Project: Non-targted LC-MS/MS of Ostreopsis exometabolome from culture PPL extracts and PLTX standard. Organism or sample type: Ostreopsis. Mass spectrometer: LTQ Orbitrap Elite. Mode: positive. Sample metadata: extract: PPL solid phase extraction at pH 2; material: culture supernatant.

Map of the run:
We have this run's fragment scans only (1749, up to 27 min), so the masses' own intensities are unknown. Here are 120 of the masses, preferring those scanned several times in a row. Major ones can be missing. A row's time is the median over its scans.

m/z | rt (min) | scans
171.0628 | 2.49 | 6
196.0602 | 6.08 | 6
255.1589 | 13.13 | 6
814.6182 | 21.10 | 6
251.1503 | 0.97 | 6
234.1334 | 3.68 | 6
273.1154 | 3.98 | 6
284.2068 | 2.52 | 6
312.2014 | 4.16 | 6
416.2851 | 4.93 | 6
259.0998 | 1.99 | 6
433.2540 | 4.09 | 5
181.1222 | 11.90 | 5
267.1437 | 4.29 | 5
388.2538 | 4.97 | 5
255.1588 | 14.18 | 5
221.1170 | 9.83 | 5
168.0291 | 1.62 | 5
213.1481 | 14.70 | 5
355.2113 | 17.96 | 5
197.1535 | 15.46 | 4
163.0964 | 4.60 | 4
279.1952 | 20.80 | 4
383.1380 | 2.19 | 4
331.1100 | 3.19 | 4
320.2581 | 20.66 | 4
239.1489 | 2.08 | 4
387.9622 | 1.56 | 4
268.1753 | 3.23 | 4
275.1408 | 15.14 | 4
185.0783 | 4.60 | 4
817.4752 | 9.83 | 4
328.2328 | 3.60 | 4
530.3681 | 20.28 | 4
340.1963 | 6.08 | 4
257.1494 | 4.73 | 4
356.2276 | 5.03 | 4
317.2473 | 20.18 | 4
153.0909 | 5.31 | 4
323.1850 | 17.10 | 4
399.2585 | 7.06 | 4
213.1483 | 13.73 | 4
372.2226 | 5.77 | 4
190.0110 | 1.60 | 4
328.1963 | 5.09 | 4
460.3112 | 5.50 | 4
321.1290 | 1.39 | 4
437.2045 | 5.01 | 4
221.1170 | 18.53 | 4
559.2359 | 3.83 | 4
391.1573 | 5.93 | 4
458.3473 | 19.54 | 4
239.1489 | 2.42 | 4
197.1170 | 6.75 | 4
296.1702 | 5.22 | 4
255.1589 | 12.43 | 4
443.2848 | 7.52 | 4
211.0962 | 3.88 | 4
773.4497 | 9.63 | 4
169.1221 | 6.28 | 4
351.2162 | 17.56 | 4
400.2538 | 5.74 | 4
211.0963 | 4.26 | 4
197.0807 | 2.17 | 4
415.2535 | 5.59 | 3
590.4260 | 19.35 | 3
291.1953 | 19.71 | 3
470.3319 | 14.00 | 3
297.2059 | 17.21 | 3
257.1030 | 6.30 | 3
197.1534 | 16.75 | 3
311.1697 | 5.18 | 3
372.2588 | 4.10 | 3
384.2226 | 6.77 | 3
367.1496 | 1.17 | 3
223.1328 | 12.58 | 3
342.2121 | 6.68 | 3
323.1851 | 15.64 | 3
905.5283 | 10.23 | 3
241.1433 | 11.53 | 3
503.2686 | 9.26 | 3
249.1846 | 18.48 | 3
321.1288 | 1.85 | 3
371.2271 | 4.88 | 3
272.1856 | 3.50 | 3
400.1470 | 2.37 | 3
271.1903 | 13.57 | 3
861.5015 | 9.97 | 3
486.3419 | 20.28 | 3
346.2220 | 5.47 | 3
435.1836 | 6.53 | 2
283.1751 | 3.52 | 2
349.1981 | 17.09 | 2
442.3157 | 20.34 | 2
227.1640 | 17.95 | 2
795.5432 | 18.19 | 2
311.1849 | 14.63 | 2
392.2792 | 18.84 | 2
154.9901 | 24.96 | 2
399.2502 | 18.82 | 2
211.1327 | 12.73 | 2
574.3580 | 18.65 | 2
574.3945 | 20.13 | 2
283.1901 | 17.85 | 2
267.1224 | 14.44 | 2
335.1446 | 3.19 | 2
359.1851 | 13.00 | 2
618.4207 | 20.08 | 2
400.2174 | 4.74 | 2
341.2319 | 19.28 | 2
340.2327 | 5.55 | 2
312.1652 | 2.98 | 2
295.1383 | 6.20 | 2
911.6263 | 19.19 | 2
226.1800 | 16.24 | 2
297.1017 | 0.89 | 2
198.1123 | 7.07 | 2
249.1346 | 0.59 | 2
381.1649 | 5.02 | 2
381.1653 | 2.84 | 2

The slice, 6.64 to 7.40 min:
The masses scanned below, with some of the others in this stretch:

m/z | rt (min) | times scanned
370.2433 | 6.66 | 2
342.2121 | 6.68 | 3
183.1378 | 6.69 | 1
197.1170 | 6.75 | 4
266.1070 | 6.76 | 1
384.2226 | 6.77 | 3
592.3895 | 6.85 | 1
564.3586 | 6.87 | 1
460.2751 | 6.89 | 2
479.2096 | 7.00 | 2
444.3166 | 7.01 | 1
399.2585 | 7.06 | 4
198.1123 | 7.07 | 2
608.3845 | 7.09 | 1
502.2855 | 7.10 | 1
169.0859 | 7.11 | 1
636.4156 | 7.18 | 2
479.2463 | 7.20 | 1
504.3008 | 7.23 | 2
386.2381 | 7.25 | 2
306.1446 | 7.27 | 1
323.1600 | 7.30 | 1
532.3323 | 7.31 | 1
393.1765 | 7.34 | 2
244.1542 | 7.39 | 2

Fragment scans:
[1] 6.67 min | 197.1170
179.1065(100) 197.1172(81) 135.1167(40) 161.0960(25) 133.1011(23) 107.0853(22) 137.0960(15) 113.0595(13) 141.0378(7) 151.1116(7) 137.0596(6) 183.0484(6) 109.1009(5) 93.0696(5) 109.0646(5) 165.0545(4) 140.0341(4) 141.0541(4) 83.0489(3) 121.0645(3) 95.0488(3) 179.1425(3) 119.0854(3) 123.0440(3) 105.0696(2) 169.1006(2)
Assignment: [M+H]+ of Loliolide (C11H16O3); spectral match. CC1(C)CC(O)CC2(C)OC(=O)C=C12.
Annotated peaks:
  83.0489 = C5H7O+
  93.0696 = C7H9+
  95.0488 = C6H7O+
  105.0696 = C8H9+
  107.0853 = C8H11+
  109.0646 = C7H9O+
  109.1009 = C8H13+
  113.0595 = C6H9O2+
  119.0854 = C9H11+
  121.0645 = C8H9O+
  123.0440 = C7H7O2+
  133.1011 = C10H13+
  135.1167 = C10H15+
  137.0596 = C8H9O2+
  137.0960 = C9H13O+
  151.1116 = C10H15O+
  161.0960 = C11H13O+
  179.1065 = C11H15O2+
  197.1172 = C11H17O3+ precursor

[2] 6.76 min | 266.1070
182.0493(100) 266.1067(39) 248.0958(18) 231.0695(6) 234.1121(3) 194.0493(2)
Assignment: [M+H]+ of C11H15N5OS, probably CSc1nc(NCC=C(C)CO)c2[nH]cnc2n1. Likely class: Imidazopyrimidines.
Annotated peaks:
  182.0493 = C6H8N5S+
  231.0695 = C11H11N4S+
  248.0958 = C11H14N5S+
  266.1067 = C11H16N5OS+ precursor
Candidates for C11H15N5OS [M+H]+, with the chance of each:
  CSc1nc(NCC=C(C)CO)c2[nH]cnc2n1, p=80%
  none of these, p=20%

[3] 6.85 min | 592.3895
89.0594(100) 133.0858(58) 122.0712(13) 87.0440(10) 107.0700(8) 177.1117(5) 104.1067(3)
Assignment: Likely formula C26H54O13 ([M+NH4]+, ion C26H58NO13+). Likely class: Organooxygen compounds.
Annotated peaks:
  87.0440 = C4H7O2+
  89.0594 = C4H9O2+
  107.0700 = C4H11O3+
  133.0858 = C6H13O3+
  177.1117 = C8H17O4+
Candidates for C26H54O13 [M+NH4]+, with the chance of each:
  CCOCCOCCOCCOCCOCCOCCOCCOCCOCCOCCOCCOCCO, p=43%
  OCCOCCOCCOCCOCCOCCCCOCCOCCOCCOCCOCCOCCO, p=5%
  none of these, p=52%

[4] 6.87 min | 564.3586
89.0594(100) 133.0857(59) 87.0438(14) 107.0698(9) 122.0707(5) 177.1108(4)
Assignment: [M+NH4]+ of C24H50O13: dodecaethylene glycol, OCCOCCOCCOCCOCCOCCOCCOCCOCCOCCOCCOCCO.
Annotated peaks:
  87.0438 = C4H7O2+
  89.0594 = C4H9O2+
  107.0698 = C4H11O3+
  133.0857 = C6H13O3+
Candidates for C24H50O13 [M+NH4]+, with the chance of each:
  dodecaethylene glycol, OCCOCCOCCOCCOCCOCCOCCOCCOCCOCCOCCOCCO, p=96%
  none of these, p=4%

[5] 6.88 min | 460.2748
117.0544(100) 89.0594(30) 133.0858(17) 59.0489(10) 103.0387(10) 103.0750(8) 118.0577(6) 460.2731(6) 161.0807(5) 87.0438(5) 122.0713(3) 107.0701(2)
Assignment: [M+NH4]+ of C19H38O11, probably COC(=O)COCCOCCOCCOCCOCCOCCOCCOCCO. Likely class: Carboxylic acids and derivatives.
Annotated peaks:
  59.0489 = C3H7O+
  87.0438 = C4H7O2+
  89.0594 = C4H9O2+
  103.0387 = C4H7O3+
  103.0750 = C5H11O2+
  117.0544 = C5H9O3+
  133.0858 = C6H13O3+
  161.0807 = C7H13O4+
  460.2731 = C19H42NO11+ precursor
Candidates for C19H38O11 [M+NH4]+, with the chance of each:
  COC(=O)COCCOCCOCCOCCOCCOCCOCCOCCO, p=72%
  O=C(O)CCOCCOCCOCCOCCOCCOCCOCCOCCO, p=5%
  none of these, p=23%

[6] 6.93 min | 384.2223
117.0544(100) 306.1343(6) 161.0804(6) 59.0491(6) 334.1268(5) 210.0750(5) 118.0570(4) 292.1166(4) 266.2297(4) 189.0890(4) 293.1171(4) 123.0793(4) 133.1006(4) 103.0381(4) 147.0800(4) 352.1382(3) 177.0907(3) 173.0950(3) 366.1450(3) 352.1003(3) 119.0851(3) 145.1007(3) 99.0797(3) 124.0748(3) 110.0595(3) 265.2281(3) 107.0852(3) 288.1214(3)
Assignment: Best ion formula, uncertain: C16H34NO9+.
Annotated peaks:
  59.0491 = C3H7O+
  117.0544 = C5H9O3+
  161.0804 = C7H13O4+
  210.0750 = C10H12NO4+

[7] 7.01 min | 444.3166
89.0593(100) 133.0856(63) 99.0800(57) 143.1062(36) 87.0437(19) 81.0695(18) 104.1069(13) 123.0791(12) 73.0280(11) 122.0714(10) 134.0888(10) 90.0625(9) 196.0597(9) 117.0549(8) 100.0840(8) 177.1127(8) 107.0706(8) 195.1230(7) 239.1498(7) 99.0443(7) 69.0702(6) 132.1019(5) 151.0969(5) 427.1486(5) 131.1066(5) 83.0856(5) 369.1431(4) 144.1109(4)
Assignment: Likely formula C20H42O9 ([M+NH4]+, ion C20H46NO9+). Likely class: Organooxygen compounds.
Annotated peaks:
  69.0702 = C5H9+
  73.0280 = C3H5O2+
  81.0695 = C6H9+
  83.0856 = C6H11+
  87.0437 = C4H7O2+
  89.0593 = C4H9O2+
  99.0443 = C5H7O2+
  99.0800 = C6H11O+
  107.0706 = C4H11O3+
  117.0549 = C5H9O3+
  131.1066 = C7H15O2+
  133.0856 = C6H13O3+
  143.1062 = C8H15O2+
  151.0969 = C6H15O4+
  177.1127 = C8H17O4+
  195.1230 = C8H19O5+

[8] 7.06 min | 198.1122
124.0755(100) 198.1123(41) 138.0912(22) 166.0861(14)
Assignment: Likely formula C10H15NO3 ([M+H]+, ion C10H16NO3+).
Annotated peaks:
  124.0755 = C7H10NO+
  138.0912 = C8H12NO+
  166.0861 = C9H12NO2+
  198.1123 = C10H16NO3+ precursor

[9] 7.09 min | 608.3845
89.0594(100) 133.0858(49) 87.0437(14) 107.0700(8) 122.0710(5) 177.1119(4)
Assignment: [M+NH4]+ of C26H54O14: HO-PEG13-OH, OCCOCCOCCOCCOCCOCCOCCOCCOCCOCCOCCOCCOCCO.
Annotated peaks:
  87.0437 = C4H7O2+
  89.0594 = C4H9O2+
  107.0700 = C4H11O3+
  133.0858 = C6H13O3+
  177.1119 = C8H17O4+
Candidates for C26H54O14 [M+NH4]+, with the chance of each:
  HO-PEG13-OH, OCCOCCOCCOCCOCCOCCOCCOCCOCCOCCOCCOCCOCCO, p=97%
  none of these, p=3%

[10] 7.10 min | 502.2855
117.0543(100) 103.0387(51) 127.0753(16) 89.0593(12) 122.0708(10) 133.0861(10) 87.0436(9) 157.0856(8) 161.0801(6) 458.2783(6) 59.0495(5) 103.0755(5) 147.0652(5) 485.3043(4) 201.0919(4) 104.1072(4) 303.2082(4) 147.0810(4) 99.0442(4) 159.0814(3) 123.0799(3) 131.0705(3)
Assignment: Likely formula C21H40O12 ([M+NH4]+, ion C21H44NO12+).
Annotated peaks:
  59.0495 = C3H7O+
  87.0436 = C4H7O2+
  89.0593 = C4H9O2+
  103.0387 = C4H7O3+
  103.0755 = C5H11O2+
  117.0543 = C5H9O3+
  127.0753 = C7H11O2+
  133.0861 = C6H13O3+
  147.0652 = C6H11O4+
  157.0856 = C8H13O3+
  161.0801 = C7H13O4+
Candidates for C21H40O12 [M+NH4]+, with the chance of each:
  COC(=O)CCOCCOCCOCCOCCOCCOCCOCCOCC(=O)OC, p=12%
  CCOC(=O)COCCOCCOCCOCCOCCOCCOCCOCC(=O)OC (in silico), p=11%
  COC(=O)CCOCCOCCOCCOCCOCCOCCOCCOCCC(=O)O, p=6%
  CCOC(=O)CCOCCOCCOCCOCCOCCOCCOCCOCC(=O)O, p=4%
  none of these, p=67%

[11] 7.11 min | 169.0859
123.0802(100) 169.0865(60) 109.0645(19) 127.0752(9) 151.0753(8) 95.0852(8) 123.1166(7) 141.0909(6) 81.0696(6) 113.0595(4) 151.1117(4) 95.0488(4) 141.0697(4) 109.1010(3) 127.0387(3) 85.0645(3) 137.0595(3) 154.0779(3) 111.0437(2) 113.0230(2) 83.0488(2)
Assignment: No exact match. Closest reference: 3,4-dihydroxyphenylglycol, OCC(O)c1ccc(O)c(O)c1 ([M+H-H2O]+ 153.0546), shifted by +16.0313 (+CH4). That gives C9H13O3+. The link is tentative.
Annotated peaks:
  81.0696 = C6H9+
  83.0488 = C5H7O+
  95.0488 = C6H7O+
  95.0852 = C7H11+
  109.0645 = C7H9O+
  111.0437 = C6H7O2+
  123.0802 = C8H11O+
  127.0752 = C7H11O2+
  141.0909 = C8H13O2+
  151.0753 = C9H11O2+
  169.0865 = C9H13O3+ precursor

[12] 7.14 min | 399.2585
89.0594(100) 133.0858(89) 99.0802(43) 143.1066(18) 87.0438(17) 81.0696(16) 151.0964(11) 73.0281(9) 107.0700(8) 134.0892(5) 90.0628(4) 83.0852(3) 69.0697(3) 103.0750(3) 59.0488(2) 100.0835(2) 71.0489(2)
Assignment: Likely formula C18H38O9 ([M+H]+, ion C18H39O9+).
Annotated peaks:
  73.0281 = C3H5O2+
  81.0696 = C6H9+
  87.0438 = C4H7O2+
  89.0594 = C4H9O2+
  99.0802 = C6H11O+
  107.0700 = C4H11O3+
  133.0858 = C6H13O3+
  143.1066 = C8H15O2+
  151.0964 = C6H15O4+
Candidates for C18H38O9 [M+H]+, with the chance of each:
  CCC(CO)(COCCOCCOCCO)COCCOCCOCCO (in silico), p=8%
  CCC(COCCOCCO)(COCCOCCO)COCCOCCO, p=5%
  none of these, p=87%

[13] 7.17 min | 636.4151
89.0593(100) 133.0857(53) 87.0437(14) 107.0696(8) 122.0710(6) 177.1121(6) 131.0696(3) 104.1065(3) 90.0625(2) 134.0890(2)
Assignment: Likely formula C28H58O14 ([M+NH4]+, ion C28H62NO14+).
Annotated peaks:
  87.0437 = C4H7O2+
  89.0593 = C4H9O2+
  107.0696 = C4H11O3+
  133.0857 = C6H13O3+
  177.1121 = C8H17O4+
Candidates for C28H58O14 [M+NH4]+, with the chance of each:
  CCOCCOCCOCCOCCOCCOCCOCCOCCOCCOCCOCCOCCOCCO, p=19%
  OCCOCCOCCOCCOCCOCCOCCCCOCCOCCOCCOCCOCCOCCO (in silico), p=13%
  none of these, p=68%

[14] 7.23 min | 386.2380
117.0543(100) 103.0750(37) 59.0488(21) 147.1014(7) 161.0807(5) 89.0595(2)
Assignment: Tentatively COCCOCCOCCOCCOCCOCCOCC(=O)OC (C16H32O9, [M+NH4]+).
Annotated peaks:
  59.0488 = C3H7O+
  103.0750 = C5H11O2+
  117.0543 = C5H9O3+
  147.1014 = C7H15O3+
  161.0807 = C7H13O4+
Candidates for C16H32O9 [M+NH4]+, with the chance of each:
  COCCOCCOCCOCCOCCOCCOCC(=O)OC, p=67%
  COCCOCCOCCOCCOCCOCCOCCC(=O)O, p=3%
  none of these, p=30%

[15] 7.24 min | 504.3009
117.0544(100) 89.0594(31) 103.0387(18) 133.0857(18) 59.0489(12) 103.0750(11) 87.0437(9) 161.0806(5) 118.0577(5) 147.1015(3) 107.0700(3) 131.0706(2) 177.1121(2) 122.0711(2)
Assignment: [M+NH4]+ of C21H42O12, probably COC(=O)COCCOCCOCCOCCOCCOCCOCCOCCOCCO.
Annotated peaks:
  59.0489 = C3H7O+
  87.0437 = C4H7O2+
  89.0594 = C4H9O2+
  103.0387 = C4H7O3+
  103.0750 = C5H11O2+
  117.0544 = C5H9O3+
  133.0857 = C6H13O3+
  161.0806 = C7H13O4+
Candidates for C21H42O12 [M+NH4]+, with the chance of each:
  COC(=O)COCCOCCOCCOCCOCCOCCOCCOCCOCCO, p=78%
  none of these, p=22%

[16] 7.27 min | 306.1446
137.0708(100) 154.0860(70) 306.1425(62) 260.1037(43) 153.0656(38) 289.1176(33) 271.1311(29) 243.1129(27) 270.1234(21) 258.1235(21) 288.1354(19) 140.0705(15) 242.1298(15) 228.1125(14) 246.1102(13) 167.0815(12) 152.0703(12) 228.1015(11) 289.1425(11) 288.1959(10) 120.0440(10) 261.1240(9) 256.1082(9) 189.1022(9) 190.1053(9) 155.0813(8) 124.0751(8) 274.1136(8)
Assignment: Likely formula C15H19N3O4 ([M+H]+, ion C15H20N3O4+).
Annotated peaks:
  120.0440 = C7H6NO+
  124.0751 = C7H10NO+
  137.0708 = C7H9N2O+
  140.0705 = C7H10NO2+
  152.0703 = C8H10NO2+
  153.0656 = C7H9N2O2+
  154.0860 = C8H12NO2+
  155.0813 = C7H11N2O2+
  167.0815 = C8H11N2O2+
  189.1022 = C11H13N2O+
  228.1015 = C14H14NO2+
  228.1125 = C13H14N3O+
  243.1129 = C14H15N2O2+
  256.1082 = C14H14N3O2+
  258.1235 = C14H16N3O2+
  270.1234 = C15H16N3O2+
  271.1311 = C15H17N3O2+•
  289.1176 = C15H17N2O4+
  289.1425 = C15H19N3O3+•
  306.1425 = C15H20N3O4+ precursor

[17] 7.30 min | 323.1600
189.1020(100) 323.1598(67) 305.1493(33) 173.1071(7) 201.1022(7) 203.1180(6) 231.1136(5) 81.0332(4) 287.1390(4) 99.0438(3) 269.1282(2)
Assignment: Likely formula C16H22N2O5 ([M+H]+, ion C16H23N2O5+).
Annotated peaks:
  81.0332 = C5H5O+
  173.1071 = C11H13N2+
  189.1020 = C11H13N2O+
  201.1022 = C12H13N2O+
  203.1180 = C12H15N2O+
  305.1493 = C16H21N2O4+
  323.1598 = C16H23N2O5+ precursor
Candidates for C16H22N2O5 [M+H]+, with the chance of each:
  Cc1cc2nc(C)c(=O)n(CC(O)C(O)C(O)CO)c2cc1C (in silico), p=22%
  CC1CCn2c(=O)n(CC(O)C(O)C(O)CO)c3cccc1c32, p=4%
  none of these, p=74%

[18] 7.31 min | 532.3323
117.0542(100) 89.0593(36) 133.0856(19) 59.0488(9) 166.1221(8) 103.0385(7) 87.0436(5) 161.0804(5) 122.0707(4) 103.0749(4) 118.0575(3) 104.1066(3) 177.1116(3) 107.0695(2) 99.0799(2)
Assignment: Likely formula C23H46O12 ([M+NH4]+, ion C23H50NO12+). Likely class: Carboxylic acids and derivatives.
Annotated peaks:
  59.0488 = C3H7O+
  87.0436 = C4H7O2+
  89.0593 = C4H9O2+
  103.0385 = C4H7O3+
  117.0542 = C5H9O3+
  133.0856 = C6H13O3+
  161.0804 = C7H13O4+
  166.1221 = C10H16NO+

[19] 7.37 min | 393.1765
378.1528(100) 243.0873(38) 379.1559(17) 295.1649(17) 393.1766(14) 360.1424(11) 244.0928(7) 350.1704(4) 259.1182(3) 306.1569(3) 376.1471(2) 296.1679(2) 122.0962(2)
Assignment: [M+H]+ of C18H24N4O6, probably Cc1cc2c(cc1C)N(CC(O)C(O)C(O)CO)c1[nH]c(=O)[nH]c(=O)c1N2C.
Annotated peaks:
  243.0873 = C12H11N4O2+
  295.1649 = C15H23N2O4+
  360.1424 = C17H20N4O5+•
  378.1528 = C17H22N4O6+•
  393.1766 = C18H25N4O6+ precursor
Candidates for C18H24N4O6 [M+H]+, with the chance of each:
  Cc1cc2c(cc1C)N(CC(O)C(O)C(O)CO)c1[nH]c(=O)[nH]c(=O)c1N2C, p=71%
  none of these, p=29%

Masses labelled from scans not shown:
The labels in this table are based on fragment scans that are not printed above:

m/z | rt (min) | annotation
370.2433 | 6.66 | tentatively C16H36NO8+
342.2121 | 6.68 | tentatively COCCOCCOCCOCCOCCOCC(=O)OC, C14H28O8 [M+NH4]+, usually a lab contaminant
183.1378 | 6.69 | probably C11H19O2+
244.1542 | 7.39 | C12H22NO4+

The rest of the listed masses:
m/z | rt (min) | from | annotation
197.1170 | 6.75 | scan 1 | putatively Loliolide, C11H16O3 [M+H]+
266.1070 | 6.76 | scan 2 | likely CSc1nc(NCC=C(C)CO)c2[nH]cnc2n1, C11H15N5OS [M+H]+
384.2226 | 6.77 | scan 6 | tentatively C16H34NO9+
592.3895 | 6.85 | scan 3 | probably C26H54O13 [M+NH4]+
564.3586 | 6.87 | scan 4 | dodecaethylene glycol, C24H50O13 [M+NH4]+, usually a lab contaminant
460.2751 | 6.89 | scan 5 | likely COC(=O)COCCOCCOCCOCCOCCOCCOCCOCCO, C19H38O11 [M+NH4]+, usually a lab contaminant
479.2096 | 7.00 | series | likely an ethoxylated polymer, in a series 44.026 Da apart in neutral mass
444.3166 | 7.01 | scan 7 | probably C20H42O9 [M+NH4]+
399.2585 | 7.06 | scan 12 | probably C18H38O9 [M+H]+
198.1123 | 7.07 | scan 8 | probably C10H15NO3 [M+H]+
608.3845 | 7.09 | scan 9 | HO-PEG13-OH, C26H54O14 [M+NH4]+, usually a lab contaminant
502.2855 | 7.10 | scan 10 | probably C21H40O12 [M+NH4]+
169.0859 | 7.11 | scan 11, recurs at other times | C9H13O3+ (perhaps background, or a peak's tail)
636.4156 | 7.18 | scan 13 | probably C28H58O14 [M+NH4]+
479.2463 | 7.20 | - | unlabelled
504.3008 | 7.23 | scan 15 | likely COC(=O)COCCOCCOCCOCCOCCOCCOCCOCCOCCO, C21H42O12 [M+NH4]+, usually a lab contaminant
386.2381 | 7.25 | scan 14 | tentatively COCCOCCOCCOCCOCCOCCOCC(=O)OC, C16H32O9 [M+NH4]+, usually a lab contaminant
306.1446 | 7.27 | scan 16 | probably C15H19N3O4 [M+H]+
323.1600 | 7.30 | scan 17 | probably C16H22N2O5 [M+H]+
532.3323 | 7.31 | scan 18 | probably C23H46O12 [M+NH4]+
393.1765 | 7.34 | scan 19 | likely Cc1cc2c(cc1C)N(CC(O)C(O)C(O)CO)c1[nH]c(=O)[nH]c(=O)c1N2C, C18H24N4O6 [M+H]+